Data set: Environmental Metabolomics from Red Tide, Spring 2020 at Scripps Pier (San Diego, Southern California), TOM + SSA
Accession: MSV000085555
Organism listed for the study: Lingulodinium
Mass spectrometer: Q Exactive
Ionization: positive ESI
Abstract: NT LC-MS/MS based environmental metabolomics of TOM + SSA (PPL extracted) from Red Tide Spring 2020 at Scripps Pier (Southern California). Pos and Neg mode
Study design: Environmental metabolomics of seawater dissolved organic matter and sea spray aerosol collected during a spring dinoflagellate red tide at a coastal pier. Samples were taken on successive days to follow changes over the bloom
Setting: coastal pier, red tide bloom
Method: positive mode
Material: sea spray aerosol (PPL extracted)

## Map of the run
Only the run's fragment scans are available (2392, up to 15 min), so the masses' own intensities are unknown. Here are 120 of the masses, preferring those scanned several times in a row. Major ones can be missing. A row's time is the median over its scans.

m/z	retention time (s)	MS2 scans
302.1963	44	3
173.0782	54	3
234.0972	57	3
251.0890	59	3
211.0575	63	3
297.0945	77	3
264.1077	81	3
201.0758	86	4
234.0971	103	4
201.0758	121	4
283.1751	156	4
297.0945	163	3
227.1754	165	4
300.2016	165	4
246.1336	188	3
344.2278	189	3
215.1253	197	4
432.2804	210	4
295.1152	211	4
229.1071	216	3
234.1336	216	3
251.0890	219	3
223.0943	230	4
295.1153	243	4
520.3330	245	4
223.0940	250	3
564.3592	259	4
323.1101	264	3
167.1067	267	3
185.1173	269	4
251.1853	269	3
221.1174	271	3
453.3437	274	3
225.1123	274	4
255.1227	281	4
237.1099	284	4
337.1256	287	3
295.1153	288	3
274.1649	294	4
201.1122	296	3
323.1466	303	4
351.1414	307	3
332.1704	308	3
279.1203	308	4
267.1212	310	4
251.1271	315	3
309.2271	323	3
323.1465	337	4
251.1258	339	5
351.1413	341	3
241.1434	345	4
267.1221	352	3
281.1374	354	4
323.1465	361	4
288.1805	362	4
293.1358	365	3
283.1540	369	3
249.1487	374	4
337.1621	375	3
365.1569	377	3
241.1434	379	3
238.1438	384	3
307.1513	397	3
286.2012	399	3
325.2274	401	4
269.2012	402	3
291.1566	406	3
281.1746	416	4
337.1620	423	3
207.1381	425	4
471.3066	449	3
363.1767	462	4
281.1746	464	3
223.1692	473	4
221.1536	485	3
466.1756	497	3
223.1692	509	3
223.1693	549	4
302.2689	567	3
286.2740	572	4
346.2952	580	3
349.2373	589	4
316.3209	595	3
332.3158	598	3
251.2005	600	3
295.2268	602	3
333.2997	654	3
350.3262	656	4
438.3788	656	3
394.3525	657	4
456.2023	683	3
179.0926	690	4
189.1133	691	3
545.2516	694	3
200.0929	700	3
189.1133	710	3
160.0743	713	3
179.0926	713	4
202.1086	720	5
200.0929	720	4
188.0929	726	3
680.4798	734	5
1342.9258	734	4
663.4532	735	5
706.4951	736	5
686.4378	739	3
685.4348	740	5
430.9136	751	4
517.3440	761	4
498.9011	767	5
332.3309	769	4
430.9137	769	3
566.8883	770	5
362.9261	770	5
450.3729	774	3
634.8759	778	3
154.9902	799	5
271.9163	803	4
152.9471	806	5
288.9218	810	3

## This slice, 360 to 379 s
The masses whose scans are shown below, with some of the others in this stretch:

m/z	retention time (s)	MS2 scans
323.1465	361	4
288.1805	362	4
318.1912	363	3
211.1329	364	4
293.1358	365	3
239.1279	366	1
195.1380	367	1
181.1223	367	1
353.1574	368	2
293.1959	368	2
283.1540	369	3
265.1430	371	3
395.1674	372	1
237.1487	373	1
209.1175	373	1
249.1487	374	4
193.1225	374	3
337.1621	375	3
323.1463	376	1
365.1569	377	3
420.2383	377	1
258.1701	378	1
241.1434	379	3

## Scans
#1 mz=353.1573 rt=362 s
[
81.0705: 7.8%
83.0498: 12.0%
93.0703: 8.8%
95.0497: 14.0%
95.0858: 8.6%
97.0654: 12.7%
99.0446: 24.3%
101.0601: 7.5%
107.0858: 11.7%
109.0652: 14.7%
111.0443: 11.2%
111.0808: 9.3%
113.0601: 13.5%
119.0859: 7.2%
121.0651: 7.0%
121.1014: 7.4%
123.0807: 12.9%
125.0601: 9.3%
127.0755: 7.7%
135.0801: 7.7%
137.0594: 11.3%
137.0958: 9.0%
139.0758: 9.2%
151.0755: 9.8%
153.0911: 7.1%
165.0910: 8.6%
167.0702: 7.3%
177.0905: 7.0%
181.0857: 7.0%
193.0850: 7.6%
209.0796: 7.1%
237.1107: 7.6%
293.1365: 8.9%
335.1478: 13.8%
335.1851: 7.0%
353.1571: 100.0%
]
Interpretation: Mass differences fit H2O to 335.1478, C2H4O2 to 293.1365. Candidate ion formulas, none certain: C16H26NaO7+, score 0.64. If right, neutral C16H26O7, [M+Na]+. Assuming C16H26NaO7+: fragments: 335.1478 C16H24NaO6+, 293.1365 C14H22NaO5+, 237.1107 C11H18NaO4+, 209.0796 C9H14NaO4+, 193.0850 C9H14NaO3+, 181.0857 C10H13O3+, 167.0702 C9H11O3+, 165.0910 C10H13O2+, 153.0911 C9H13O2+, 151.0755 C9H11O2+, 139.0758 C8H11O2+, 137.0958 C9H13O+, 137.0594 C8H9O2+, 127.0755 C7H11O2+, 125.0601 C7H9O2+, 121.0651 C8H9O+, 119.0859 C9H11+, 113.0601 C6H9O2+, 111.0808 C7H11O+, 111.0443 C6H7O2+, 109.0652 C7H9O+, 107.0858 C8H11+, 101.0601 C5H9O2+, 99.0446 C5H7O2+, 97.0654 C6H9O+, 95.0858 C7H11+, 95.0497 C6H7O+, 93.0703 C7H9+, 83.0498 C5H7O+, 81.0705 C6H9+. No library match.

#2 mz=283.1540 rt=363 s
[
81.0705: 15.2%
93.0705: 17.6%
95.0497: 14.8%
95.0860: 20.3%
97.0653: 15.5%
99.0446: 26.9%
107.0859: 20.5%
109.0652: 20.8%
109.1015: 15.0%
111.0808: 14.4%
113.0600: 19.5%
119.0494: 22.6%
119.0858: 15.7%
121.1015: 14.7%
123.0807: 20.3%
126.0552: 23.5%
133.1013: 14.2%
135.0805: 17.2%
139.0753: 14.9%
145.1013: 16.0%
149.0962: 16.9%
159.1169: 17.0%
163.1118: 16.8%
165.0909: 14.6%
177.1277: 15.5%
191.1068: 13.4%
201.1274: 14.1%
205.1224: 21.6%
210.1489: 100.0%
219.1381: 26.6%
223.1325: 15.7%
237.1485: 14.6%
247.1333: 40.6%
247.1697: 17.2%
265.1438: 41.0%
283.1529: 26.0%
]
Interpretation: Ion C15H23O5+, likely [M+H]+ of C15H22O5; structure open.
Fragment ions: 283.1529 C15H23O5+ (precursor); 265.1438 C15H21O4+ loss of H2O; 247.1333 C15H19O3+ loss of 2 H2O; 237.1485 C14H21O3+ loss of CH2O2; 219.1381 C14H19O2+ loss of CH2O2 + H2O; 205.1224 C13H17O2+ loss of C2H6O3; 201.1274 C14H17O+; 191.1068 C12H15O2+ loss of C3H8O3; 177.1277 C12H17O+; 165.0909 C10H13O2+; 163.1118 C11H15O+; 159.1169 C12H15+; 149.0962 C10H13O+; 145.1013 C11H13+; 139.0753 C8H11O2+; 133.1013 C10H13+; 119.0858 C9H11+; 119.0494 C8H7O+; 113.0600 C6H9O2+; 111.0808 C7H11O+; 109.1015 C8H13+; 109.0652 C7H9O+; 107.0859 C8H11+; 99.0446 C5H7O2+; 97.0653 C6H9O+; 95.0860 C7H11+; 95.0497 C6H7O+; 93.0705 C7H9+; 81.0705 C6H9+

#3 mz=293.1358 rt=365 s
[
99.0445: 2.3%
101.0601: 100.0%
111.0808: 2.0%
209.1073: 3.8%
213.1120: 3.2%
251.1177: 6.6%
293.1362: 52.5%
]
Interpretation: Ion C14H22NaO5+, likely [M+Na]+ of C14H22O5; structure open. A better scan would help confirm this.
Fragment ions: 293.1362 C14H22NaO5+ (precursor); 101.0601 C5H9O2+

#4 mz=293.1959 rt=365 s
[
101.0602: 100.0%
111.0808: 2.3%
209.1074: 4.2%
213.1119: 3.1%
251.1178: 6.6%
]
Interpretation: Ion C14H29O6+, likely [M+H]+ of C14H28O6; structure open.
Fragment ions: 101.0602 C5H9O2+

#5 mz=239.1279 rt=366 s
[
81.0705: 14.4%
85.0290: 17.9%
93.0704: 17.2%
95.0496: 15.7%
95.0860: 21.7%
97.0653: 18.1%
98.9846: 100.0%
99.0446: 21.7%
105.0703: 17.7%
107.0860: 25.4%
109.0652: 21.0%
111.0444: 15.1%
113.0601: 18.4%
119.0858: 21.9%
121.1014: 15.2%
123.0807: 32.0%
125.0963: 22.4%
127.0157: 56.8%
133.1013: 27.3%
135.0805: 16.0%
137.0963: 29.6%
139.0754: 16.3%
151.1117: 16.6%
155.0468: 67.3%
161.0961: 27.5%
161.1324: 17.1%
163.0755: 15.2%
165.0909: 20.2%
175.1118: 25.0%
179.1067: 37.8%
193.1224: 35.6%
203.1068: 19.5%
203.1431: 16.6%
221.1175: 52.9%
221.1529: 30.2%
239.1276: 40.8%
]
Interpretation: Composition C13H19O4+; not identified further.
Fragment ions: 239.1276 C13H19O4+ (precursor); 221.1175 C13H17O3+ loss of H2O; 203.1068 C13H15O2+ loss of 2 H2O; 193.1224 C12H17O2+ loss of CH2O2; 179.1067 C11H15O2+ loss of C2H4O2; 175.1118 C12H15O+ loss of CH2O2 + H2O; 165.0909 C10H13O2+ loss of C3H6O2; 163.0755 C10H11O2+ loss of C3H8O2; 161.1324 C12H17+ loss of CH2O4; 161.0961 C11H13O+ loss of C2H6O3; 151.1117 C10H15O+ loss of C3H4O3; 139.0754 C8H11O2+; 137.0963 C9H13O+; 133.1013 C10H13+; 125.0963 C8H13O+; 119.0858 C9H11+; 113.0601 C6H9O2+; 111.0444 C6H7O2+; 109.0652 C7H9O+; 107.0860 C8H11+; 105.0703 C8H9+; 99.0446 C5H7O2+; 97.0653 C6H9O+; 95.0860 C7H11+; 95.0496 C6H7O+; 93.0704 C7H9+; 85.0290 C4H5O2+; 81.0705 C6H9+

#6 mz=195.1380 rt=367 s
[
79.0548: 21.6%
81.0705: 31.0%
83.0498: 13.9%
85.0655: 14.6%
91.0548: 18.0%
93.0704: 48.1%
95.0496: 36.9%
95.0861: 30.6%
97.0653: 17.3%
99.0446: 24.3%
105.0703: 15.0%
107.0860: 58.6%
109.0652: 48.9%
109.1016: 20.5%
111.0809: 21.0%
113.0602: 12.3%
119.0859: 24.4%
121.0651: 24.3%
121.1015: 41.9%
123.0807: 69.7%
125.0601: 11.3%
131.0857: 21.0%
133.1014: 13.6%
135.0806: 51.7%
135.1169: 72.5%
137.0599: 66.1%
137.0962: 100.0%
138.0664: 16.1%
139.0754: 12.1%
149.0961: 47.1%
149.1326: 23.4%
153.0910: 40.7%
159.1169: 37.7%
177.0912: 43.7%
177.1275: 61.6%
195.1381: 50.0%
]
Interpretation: Composition C12H19O2+; not identified further.
Fragment ions: 195.1381 C12H19O2+ (precursor); 177.1275 C12H17O+ loss of H2O; 159.1169 C12H15+ loss of 2 H2O; 153.0910 C9H13O2+ loss of C3H6; 149.1326 C11H17+ loss of CH2O2; 149.0961 C10H13O+ loss of C2H6O; 139.0754 C8H11O2+ loss of C4H8; 137.0962 C9H13O+ loss of C3H6O; 137.0599 C8H9O2+ loss of C4H10; 135.1169 C10H15+ loss of C2H4O2; 133.1014 C10H13+ loss of C2H6O2; 131.0857 C10H11+; 125.0601 C7H9O2+ loss of C5H10; 121.0651 C8H9O+ loss of C4H10O; 119.0859 C9H11+ loss of C3H8O2; 113.0602 C6H9O2+ loss of C6H10; 111.0809 C7H11O+ loss of C5H8O; 109.1016 C8H13+ loss of C4H6O2; 109.0652 C7H9O+ loss of C5H10O; 107.0860 C8H11+ loss of C4H8O2; 105.0703 C8H9+ loss of C4H10O2; 99.0446 C5H7O2+ loss of C7H12; 97.0653 C6H9O+ loss of C6H10O; 95.0861 C7H11+; 95.0496 C6H7O+; 93.0704 C7H9+; 91.0548 C7H7+; 85.0655 C5H9O+; 83.0498 C5H7O+; 81.0705 C6H9+; 79.0548 C6H7+

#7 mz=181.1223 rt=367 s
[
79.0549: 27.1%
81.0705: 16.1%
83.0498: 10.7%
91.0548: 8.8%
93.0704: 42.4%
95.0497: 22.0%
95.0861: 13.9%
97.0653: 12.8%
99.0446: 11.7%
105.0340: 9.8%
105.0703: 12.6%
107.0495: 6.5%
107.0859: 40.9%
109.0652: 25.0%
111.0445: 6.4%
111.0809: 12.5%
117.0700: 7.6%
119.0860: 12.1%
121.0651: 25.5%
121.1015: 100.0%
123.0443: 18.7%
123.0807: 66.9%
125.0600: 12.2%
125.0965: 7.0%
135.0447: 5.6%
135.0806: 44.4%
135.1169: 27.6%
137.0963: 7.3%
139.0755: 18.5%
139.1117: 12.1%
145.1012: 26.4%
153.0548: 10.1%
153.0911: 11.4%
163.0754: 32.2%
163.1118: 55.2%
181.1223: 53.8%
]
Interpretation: Composition C11H17O2+; not identified further.
Fragment ions: 181.1223 C11H17O2+ (precursor); 163.1118 C11H15O+ loss of H2O; 153.0911 C9H13O2+ loss of C2H4; 145.1012 C11H13+ loss of 2 H2O; 139.1117 C9H15O+ loss of C2H2O; 139.0755 C8H11O2+ loss of C3H6; 137.0963 C9H13O+ loss of C2H4O; 135.1169 C10H15+ loss of CH2O2; 125.0965 C8H13O+ loss of C3H4O; 125.0600 C7H9O2+ loss of C4H8; 123.0443 C7H7O2+ loss of C4H10; 121.0651 C8H9O+ loss of C3H8O; 119.0860 C9H11+ loss of C2H6O2; 117.0700 C9H9+; 111.0809 C7H11O+ loss of C4H6O; 111.0445 C6H7O2+ loss of C5H10; 109.0652 C7H9O+ loss of C4H8O; 107.0859 C8H11+ loss of C3H6O2; 107.0495 C7H7O+ loss of C4H10O; 105.0703 C8H9+ loss of C3H8O2; 99.0446 C5H7O2+ loss of C6H10; 97.0653 C6H9O+ loss of C5H8O; 95.0861 C7H11+ loss of C4H6O2; 95.0497 C6H7O+ loss of C5H10O; 93.0704 C7H9+ loss of C4H8O2; 91.0548 C7H7+ loss of C4H10O2; 83.0498 C5H7O+ loss of C6H10O; 81.0705 C6H9+; 79.0549 C6H7+

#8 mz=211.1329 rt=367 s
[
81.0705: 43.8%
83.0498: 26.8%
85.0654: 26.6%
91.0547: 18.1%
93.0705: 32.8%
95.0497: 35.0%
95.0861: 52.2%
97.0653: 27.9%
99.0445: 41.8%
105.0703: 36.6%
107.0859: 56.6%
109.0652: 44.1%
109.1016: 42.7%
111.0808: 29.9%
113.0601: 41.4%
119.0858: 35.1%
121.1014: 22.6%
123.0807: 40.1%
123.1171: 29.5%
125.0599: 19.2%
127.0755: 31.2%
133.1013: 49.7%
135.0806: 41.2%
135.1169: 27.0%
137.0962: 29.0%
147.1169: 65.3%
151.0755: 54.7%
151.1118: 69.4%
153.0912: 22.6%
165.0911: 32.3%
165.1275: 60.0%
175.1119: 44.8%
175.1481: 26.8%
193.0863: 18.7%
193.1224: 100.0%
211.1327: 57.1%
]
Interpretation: Level 3: related to the [M+H]+ ion of Methyl jasmonate, CCC=CCC1C(=O)CCC1CC(=O)OC, with -CH2 (-14.0157 Da). Likely C12H18O3, observed as [M+H]+. The formula is firmer than the structure.
Fragment ions: 211.1327 C12H19O3+ (precursor); 193.1224 C12H17O2+ loss of H2O; 175.1119 C12H15O+ loss of 2 H2O; 165.1275 C11H17O+ loss of CH2O2; 165.0911 C10H13O2+ loss of C2H6O; 151.1118 C10H15O+ loss of C2H4O2; 151.0755 C9H11O2+ loss of C3H8O; 147.1169 C11H15+ loss of CH2O2 + H2O; 137.0962 C9H13O+ loss of C3H6O2; 135.1169 C10H15+ loss of C2H4O3; 133.1013 C10H13+ loss of C2H6O3; 123.1171 C9H15+ loss of C3H4O3; 119.0858 C9H11+ loss of C3H8O3; 111.0808 C7H11O+; 109.1016 C8H13+; 109.0652 C7H9O+; 107.0859 C8H11+; 105.0703 C8H9+; 97.0653 C6H9O+; 95.0861 C7H11+; 95.0497 C6H7O+; 93.0705 C7H9+; 91.0547 C7H7+; 85.0654 C5H9O+; 83.0498 C5H7O+; 81.0705 C6H9+

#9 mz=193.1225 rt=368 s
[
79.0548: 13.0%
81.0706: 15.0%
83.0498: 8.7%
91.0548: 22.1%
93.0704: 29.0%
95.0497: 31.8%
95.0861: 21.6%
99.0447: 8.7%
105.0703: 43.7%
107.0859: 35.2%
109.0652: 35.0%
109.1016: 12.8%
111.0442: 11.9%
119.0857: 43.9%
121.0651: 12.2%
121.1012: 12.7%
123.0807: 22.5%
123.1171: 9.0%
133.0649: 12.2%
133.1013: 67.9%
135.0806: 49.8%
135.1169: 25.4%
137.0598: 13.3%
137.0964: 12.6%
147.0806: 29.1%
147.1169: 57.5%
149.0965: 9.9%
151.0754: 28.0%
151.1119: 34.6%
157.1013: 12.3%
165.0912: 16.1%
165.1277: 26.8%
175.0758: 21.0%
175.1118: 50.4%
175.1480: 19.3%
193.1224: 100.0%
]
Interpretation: Composition C12H17O2+; not identified further.
Fragment ions: 193.1224 C12H17O2+ (precursor); 175.1118 C12H15O+ loss of H2O; 165.1277 C11H17O+ loss of CO; 165.0912 C10H13O2+ loss of C2H4; 157.1013 C12H13+ loss of 2 H2O; 151.1119 C10H15O+ loss of C2H2O; 151.0754 C9H11O2+ loss of C3H6; 149.0965 C10H13O+ loss of C2H4O; 147.1169 C11H15+ loss of CH2O2; 147.0806 C10H11O+ loss of C2H6O; 137.0964 C9H13O+ loss of C3H4O; 137.0598 C8H9O2+ loss of C4H8; 135.1169 C10H15+ loss of C2H2O2; 133.1013 C10H13+ loss of C2H4O2; 133.0649 C9H9O+ loss of C3H8O; 123.1171 C9H15+ loss of C3H2O2; 121.0651 C8H9O+ loss of C4H8O; 119.0857 C9H11+ loss of C3H6O2; 111.0442 C6H7O2+ loss of C6H10; 109.1016 C8H13+ loss of C4H4O2; 109.0652 C7H9O+ loss of C5H8O; 107.0859 C8H11+ loss of C4H6O2; 105.0703 C8H9+ loss of C4H8O2; 99.0447 C5H7O2+ loss of C7H10; 95.0861 C7H11+ loss of C5H6O2; 95.0497 C6H7O+ loss of C6H10O; 93.0704 C7H9+; 91.0548 C7H7+; 83.0498 C5H7O+; 81.0706 C6H9+; 79.0548 C6H7+

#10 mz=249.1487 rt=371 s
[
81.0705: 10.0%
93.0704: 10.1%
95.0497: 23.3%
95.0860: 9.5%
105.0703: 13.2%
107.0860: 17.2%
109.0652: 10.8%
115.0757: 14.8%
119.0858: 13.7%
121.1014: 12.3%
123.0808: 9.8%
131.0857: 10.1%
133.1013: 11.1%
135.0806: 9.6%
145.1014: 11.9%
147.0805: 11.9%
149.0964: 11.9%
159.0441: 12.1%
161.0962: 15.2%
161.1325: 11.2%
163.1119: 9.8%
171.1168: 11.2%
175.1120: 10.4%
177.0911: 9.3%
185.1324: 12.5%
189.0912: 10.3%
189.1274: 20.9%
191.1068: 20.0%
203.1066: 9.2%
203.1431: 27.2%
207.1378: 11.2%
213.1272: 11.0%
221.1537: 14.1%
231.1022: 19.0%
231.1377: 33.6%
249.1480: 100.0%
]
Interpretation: Ion C15H21O3+, likely [M+H]+ of C15H20O3; structure open. Likely class: Prenol lipids.
Fragment ions: 249.1480 C15H21O3+ (precursor); 221.1537 C14H21O2+ loss of CO; 213.1272 C15H17O+ loss of 2 H2O; 207.1378 C13H19O2+ loss of C2H2O; 203.1431 C14H19O+ loss of CH2O2; 203.1066 C13H15O2+ loss of C2H6O; 191.1068 C12H15O2+ loss of C3H6O; 189.1274 C13H17O+ loss of C2H4O2; 189.0912 C12H13O2+ loss of C3H8O; 185.1324 C14H17+ loss of CH2O2 + H2O; 177.0911 C11H13O2+ loss of C4H8O; 175.1120 C12H15O+ loss of C3H6O2; 171.1168 C13H15+ loss of C2H6O3; 163.1119 C11H15O+ loss of C4H6O2; 161.1325 C12H17+ loss of C3H4O3; 161.0962 C11H13O+ loss of C4H8O2; 149.0964 C10H13O+; 147.0805 C10H11O+; 145.1014 C11H13+; 133.1013 C10H13+; 131.0857 C10H11+; 119.0858 C9H11+; 115.0757 C6H11O2+; 109.0652 C7H9O+; 107.0860 C8H11+; 105.0703 C8H9+; 95.0860 C7H11+; 95.0497 C6H7O+; 93.0704 C7H9+; 81.0705 C6H9+

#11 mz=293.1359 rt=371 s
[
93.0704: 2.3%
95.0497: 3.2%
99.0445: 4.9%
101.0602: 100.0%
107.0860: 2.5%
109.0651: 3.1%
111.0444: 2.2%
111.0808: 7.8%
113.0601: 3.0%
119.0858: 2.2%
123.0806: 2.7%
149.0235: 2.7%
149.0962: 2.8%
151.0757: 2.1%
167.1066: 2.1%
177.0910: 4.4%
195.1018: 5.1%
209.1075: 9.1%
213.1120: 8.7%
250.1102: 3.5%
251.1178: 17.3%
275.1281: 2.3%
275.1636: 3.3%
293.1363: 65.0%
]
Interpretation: Ion formula probably C14H22NaO5+. This ion alone may not settle the call.
Fragment ions: 293.1363 C14H22NaO5+ (precursor); 213.1120 C11H17O4+ loss of C3H5NaO; 195.1018 C11H15O3+ loss of C3H7NaO2; 177.0910 C11H13O2+; 111.0808 C7H11O+; 101.0602 C5H9O2+; 99.0445 C5H7O2+

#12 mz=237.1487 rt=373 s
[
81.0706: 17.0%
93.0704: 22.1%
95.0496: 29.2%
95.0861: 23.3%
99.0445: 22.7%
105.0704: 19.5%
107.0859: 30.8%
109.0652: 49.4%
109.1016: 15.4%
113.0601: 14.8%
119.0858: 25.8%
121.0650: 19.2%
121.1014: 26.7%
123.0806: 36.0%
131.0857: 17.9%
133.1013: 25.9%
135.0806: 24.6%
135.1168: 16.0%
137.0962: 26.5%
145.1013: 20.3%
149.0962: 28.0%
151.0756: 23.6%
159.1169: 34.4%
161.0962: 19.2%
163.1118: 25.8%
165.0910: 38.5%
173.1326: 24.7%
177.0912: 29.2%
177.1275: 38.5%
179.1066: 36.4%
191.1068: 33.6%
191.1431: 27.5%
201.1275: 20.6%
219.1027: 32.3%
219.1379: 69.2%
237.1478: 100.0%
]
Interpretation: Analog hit: Dihydroartemisinin | CC1CCC2C(C)C(O)OC3OC4(C)CCC1C32OO4 | [M+H-2H2O]+ | delta -12.0000 | -C. That gives C14H21O3+. The link is tentative.
Fragment ions: 237.1478 C14H21O3+ (precursor); 219.1379 C14H19O2+ loss of H2O; 201.1275 C14H17O+ loss of 2 H2O; 191.1431 C13H19O+ loss of CH2O2; 191.1068 C12H15O2+ loss of C2H6O; 179.1066 C11H15O2+ loss of C3H6O; 177.1275 C12H17O+ loss of C2H4O2; 173.1326 C13H17+ loss of CH2O2 + H2O; 163.1118 C11H15O+ loss of C3H6O2; 161.0962 C11H13O+ loss of C3H8O2; 159.1169 C12H15+ loss of C2H6O3; 151.0756 C9H11O2+ loss of C5H10O; 149.0962 C10H13O+ loss of C4H8O2; 145.1013 C11H13+ loss of C3H8O3; 137.0962 C9H13O+; 135.1168 C10H15+; 133.1013 C10H13+; 131.0857 C10H11+; 121.0650 C8H9O+; 119.0858 C9H11+; 113.0601 C6H9O2+; 109.1016 C8H13+; 109.0652 C7H9O+; 107.0859 C8H11+; 105.0704 C8H9+; 95.0861 C7H11+; 95.0496 C6H7O+; 93.0704 C7H9+; 81.0706 C6H9+

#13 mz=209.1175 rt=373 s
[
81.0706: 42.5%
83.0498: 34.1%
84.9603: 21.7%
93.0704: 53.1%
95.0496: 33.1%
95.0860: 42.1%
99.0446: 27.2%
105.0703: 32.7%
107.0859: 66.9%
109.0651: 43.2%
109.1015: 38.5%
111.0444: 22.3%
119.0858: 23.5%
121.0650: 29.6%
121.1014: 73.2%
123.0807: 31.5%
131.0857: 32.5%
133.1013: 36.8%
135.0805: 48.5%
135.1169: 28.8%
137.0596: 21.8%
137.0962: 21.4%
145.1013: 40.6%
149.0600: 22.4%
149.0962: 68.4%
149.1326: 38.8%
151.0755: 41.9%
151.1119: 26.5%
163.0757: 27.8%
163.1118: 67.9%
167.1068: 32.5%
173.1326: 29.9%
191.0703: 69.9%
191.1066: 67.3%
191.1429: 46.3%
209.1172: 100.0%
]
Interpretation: Composition C12H17O3+; not identified further.
Fragment ions: 209.1172 C12H17O3+ (precursor); 191.1066 C12H15O2+ loss of H2O; 167.1068 C10H15O2+ loss of C2H2O; 163.1118 C11H15O+ loss of CH2O2; 163.0757 C10H11O2+ loss of C2H6O; 151.1119 C10H15O+ loss of C2H2O2; 151.0755 C9H11O2+ loss of C3H6O; 149.0962 C10H13O+ loss of C2H4O2; 149.0600 C9H9O2+ loss of C3H8O; 145.1013 C11H13+ loss of CH2O2 + H2O; 137.0962 C9H13O+ loss of C3H4O2; 137.0596 C8H9O2+ loss of C4H8O; 135.1169 C10H15+ loss of C2H2O3; 133.1013 C10H13+ loss of C2H4O3; 131.0857 C10H11+ loss of C2H6O3; 121.0650 C8H9O+ loss of C4H8O2; 119.0858 C9H11+ loss of C3H6O3; 111.0444 C6H7O2+ loss of C6H10O; 109.1015 C8H13+; 109.0651 C7H9O+; 107.0859 C8H11+; 105.0703 C8H9+; 99.0446 C5H7O2+; 95.0860 C7H11+; 95.0496 C6H7O+; 93.0704 C7H9+; 83.0498 C5H7O+; 81.0706 C6H9+

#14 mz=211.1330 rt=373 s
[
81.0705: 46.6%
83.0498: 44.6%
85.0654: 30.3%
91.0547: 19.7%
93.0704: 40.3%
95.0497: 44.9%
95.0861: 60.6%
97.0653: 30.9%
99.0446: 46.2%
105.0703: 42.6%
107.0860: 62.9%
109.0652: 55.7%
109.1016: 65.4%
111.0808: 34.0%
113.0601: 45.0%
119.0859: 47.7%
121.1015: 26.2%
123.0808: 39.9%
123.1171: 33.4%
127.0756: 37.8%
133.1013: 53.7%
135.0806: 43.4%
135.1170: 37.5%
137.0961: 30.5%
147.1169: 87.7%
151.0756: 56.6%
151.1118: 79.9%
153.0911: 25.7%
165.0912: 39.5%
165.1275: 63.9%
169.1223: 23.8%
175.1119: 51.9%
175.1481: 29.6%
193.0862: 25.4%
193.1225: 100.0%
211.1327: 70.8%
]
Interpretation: Composition C12H19O3+; not identified further.
Fragment ions: 211.1327 C12H19O3+ (precursor); 193.1225 C12H17O2+ loss of H2O; 175.1119 C12H15O+ loss of 2 H2O; 169.1223 C10H17O2+ loss of C2H2O; 165.1275 C11H17O+ loss of CH2O2; 165.0912 C10H13O2+ loss of C2H6O; 153.0911 C9H13O2+ loss of C3H6O; 151.1118 C10H15O+ loss of C2H4O2; 151.0756 C9H11O2+ loss of C3H8O; 147.1169 C11H15+ loss of CH2O2 + H2O; 137.0961 C9H13O+ loss of C3H6O2; 135.1170 C10H15+ loss of C2H4O3; 133.1013 C10H13+ loss of C2H6O3; 127.0756 C7H11O2+ loss of C5H8O; 123.1171 C9H15+ loss of C3H4O3; 119.0859 C9H11+ loss of C3H8O3; 113.0601 C6H9O2+ loss of C6H10O; 111.0808 C7H11O+; 109.1016 C8H13+; 109.0652 C7H9O+; 107.0860 C8H11+; 105.0703 C8H9+; 99.0446 C5H7O2+; 97.0653 C6H9O+; 95.0861 C7H11+; 95.0497 C6H7O+; 93.0704 C7H9+; 91.0547 C7H7+; 85.0654 C5H9O+; 83.0498 C5H7O+; 81.0705 C6H9+

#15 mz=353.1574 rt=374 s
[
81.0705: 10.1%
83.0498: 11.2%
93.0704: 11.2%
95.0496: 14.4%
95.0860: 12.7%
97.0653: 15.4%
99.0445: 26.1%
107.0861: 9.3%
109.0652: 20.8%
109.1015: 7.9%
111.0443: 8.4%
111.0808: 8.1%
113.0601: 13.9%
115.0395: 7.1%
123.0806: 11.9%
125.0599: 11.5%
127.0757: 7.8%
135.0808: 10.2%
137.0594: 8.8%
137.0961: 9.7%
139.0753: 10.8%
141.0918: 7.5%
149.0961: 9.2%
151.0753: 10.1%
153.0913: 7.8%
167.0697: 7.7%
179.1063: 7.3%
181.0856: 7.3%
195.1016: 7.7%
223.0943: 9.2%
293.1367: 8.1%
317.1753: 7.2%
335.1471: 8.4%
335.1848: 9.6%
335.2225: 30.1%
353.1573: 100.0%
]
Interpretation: Mass differences fit H2O to 335.1471, C2H4O2 to 293.1367. Fragments with one fitting formula: 141.0918 C8H13O2+, 127.0757 C7H11O2+, 125.0599 C7H9O2+, 115.0395 C5H7O3+, 113.0601 C6H9O2+, 111.0808 C7H11O+, 111.0443 C6H7O2+, 109.1015 C8H13+, 109.0652 C7H9O+, 107.0861 C8H11+, 99.0445 C5H7O2+, 97.0653 C6H9O+, 95.0860 C7H11+, 95.0496 C6H7O+, 93.0704 C7H9+, 83.0498 C5H7O+, 81.0705 C6H9+. Formula: undetermined. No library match.

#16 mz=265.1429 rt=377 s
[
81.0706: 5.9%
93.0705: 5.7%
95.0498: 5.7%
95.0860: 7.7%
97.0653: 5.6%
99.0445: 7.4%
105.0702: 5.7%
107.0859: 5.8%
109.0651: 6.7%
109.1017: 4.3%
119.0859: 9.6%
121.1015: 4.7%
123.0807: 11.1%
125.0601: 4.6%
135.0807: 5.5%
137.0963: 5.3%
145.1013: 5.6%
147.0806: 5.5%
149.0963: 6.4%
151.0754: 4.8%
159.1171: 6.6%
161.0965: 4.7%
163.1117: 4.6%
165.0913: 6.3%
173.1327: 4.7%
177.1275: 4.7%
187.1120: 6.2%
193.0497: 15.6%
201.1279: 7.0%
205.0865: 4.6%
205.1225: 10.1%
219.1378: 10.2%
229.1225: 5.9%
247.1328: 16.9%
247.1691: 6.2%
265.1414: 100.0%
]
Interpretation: Mass differences fit H2O to 247.1328, CH2O2 to 219.1378, C2H4O2 to 205.1225, C6H10O4 to 119.0859. Candidate ion formulas, none certain: C15H21O4+, score 0.94. Assuming C15H21O4+: fragments: 247.1328 C15H19O3+, 229.1225 C15H17O2+, 219.1378 C14H19O2+, 205.1225 C13H17O2+, 205.0865 C12H13O3+, 201.1279 C14H17O+, 193.0497 C10H9O4+, 187.1120 C13H15O+, 177.1275 C12H17O+, 173.1327 C13H17+, 165.0913 C10H13O2+, 163.1117 C11H15O+, 161.0965 C11H13O+, 159.1171 C12H15+, 151.0754 C9H11O2+, 149.0963 C10H13O+, 147.0806 C10H11O+, 145.1013 C11H13+, 137.0963 C9H13O+, 125.0601 C7H9O2+, 119.0859 C9H11+, 109.1017 C8H13+, 109.0651 C7H9O+, 107.0859 C8H11+, 105.0702 C8H9+, 99.0445 C5H7O2+, 97.0653 C6H9O+, 95.0860 C7H11+, 95.0498 C6H7O+, 93.0705 C7H9+, 81.0706 C6H9+. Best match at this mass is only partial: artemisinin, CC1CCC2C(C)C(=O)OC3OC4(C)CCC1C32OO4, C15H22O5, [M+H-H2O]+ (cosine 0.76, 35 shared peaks). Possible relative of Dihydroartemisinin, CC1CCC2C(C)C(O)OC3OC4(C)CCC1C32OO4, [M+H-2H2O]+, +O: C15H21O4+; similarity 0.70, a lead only.

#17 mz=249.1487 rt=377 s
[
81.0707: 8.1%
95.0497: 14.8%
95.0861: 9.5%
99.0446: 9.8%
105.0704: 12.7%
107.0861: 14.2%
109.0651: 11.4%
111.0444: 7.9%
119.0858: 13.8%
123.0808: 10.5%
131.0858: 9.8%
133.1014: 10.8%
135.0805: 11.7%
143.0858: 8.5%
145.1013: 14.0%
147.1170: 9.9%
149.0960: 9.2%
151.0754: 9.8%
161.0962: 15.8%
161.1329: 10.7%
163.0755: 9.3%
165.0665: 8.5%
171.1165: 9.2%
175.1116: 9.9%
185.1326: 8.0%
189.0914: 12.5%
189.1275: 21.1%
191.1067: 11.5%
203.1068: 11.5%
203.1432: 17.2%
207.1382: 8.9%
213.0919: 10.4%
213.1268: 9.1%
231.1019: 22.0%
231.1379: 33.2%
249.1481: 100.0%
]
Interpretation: Ion C15H21O3+, likely [M+H]+ of C15H20O3; structure open.
Fragment ions: 249.1481 C15H21O3+ (precursor); 231.1379 C15H19O2+ loss of H2O; 207.1382 C13H19O2+ loss of C2H2O; 203.1432 C14H19O+ loss of CH2O2; 203.1068 C13H15O2+ loss of C2H6O; 191.1067 C12H15O2+ loss of C3H6O; 189.1275 C13H17O+ loss of C2H4O2; 189.0914 C12H13O2+ loss of C3H8O; 185.1326 C14H17+ loss of CH2O2 + H2O; 175.1116 C12H15O+ loss of C3H6O2; 171.1165 C13H15+ loss of C2H6O3; 163.0755 C10H11O2+ loss of C5H10O; 161.1329 C12H17+ loss of C3H4O3; 161.0962 C11H13O+ loss of C4H8O2; 151.0754 C9H11O2+ loss of C6H10O; 149.0960 C10H13O+; 147.1170 C11H15+; 145.1013 C11H13+; 143.0858 C11H11+; 133.1014 C10H13+; 131.0858 C10H11+; 119.0858 C9H11+; 111.0444 C6H7O2+; 109.0651 C7H9O+; 107.0861 C8H11+; 105.0704 C8H9+; 99.0446 C5H7O2+; 95.0861 C7H11+; 95.0497 C6H7O+; 81.0707 C6H9+

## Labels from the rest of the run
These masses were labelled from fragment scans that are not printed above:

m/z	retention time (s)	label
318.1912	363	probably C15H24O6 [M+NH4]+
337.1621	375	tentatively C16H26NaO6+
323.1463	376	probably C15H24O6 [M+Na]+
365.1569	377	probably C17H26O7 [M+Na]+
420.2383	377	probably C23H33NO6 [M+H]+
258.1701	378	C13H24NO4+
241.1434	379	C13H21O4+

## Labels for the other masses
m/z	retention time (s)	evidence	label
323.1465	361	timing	probably [M+Na]+ of the molecule that gives 318.1912 (C15H24O6)
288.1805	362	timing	probably [M+NH4]+ of the molecule that gives 293.1358 (C14H22O5)
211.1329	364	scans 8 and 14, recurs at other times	probably C12H18O3 [M+H]+ (perhaps background, or a peak's tail)
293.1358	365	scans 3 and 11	probably C14H22O5 [M+Na]+
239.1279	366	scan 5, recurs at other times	C13H19O4+ (perhaps background, or a peak's tail)
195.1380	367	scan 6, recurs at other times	C12H19O2+ (perhaps background, or a peak's tail)
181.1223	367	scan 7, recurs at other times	C11H17O2+ (perhaps background, or a peak's tail)
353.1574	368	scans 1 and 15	unlabelled
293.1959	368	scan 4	probably C14H28O6 [M+H]+
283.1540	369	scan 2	probably C15H22O5 [M+H]+
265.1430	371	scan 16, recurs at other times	unlabelled (perhaps background, or a peak's tail)
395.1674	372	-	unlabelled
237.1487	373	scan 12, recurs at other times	C14H21O3+ (perhaps background, or a peak's tail)
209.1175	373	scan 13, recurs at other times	C12H17O3+ (perhaps background, or a peak's tail)
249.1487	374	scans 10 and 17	probably C15H20O3 [M+H]+
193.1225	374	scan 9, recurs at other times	C12H17O2+ (perhaps background, or a peak's tail)

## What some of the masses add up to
- At 363 s, 2 masses probably come from one molecule, C15H24O6: 318.1912 [M+NH4]+ and 323.1465 [M+Na]+.
- At 365 s, 2 masses probably come from one molecule, C14H22O5: 293.1358 [M+Na]+ and 288.1805 [M+NH4]+.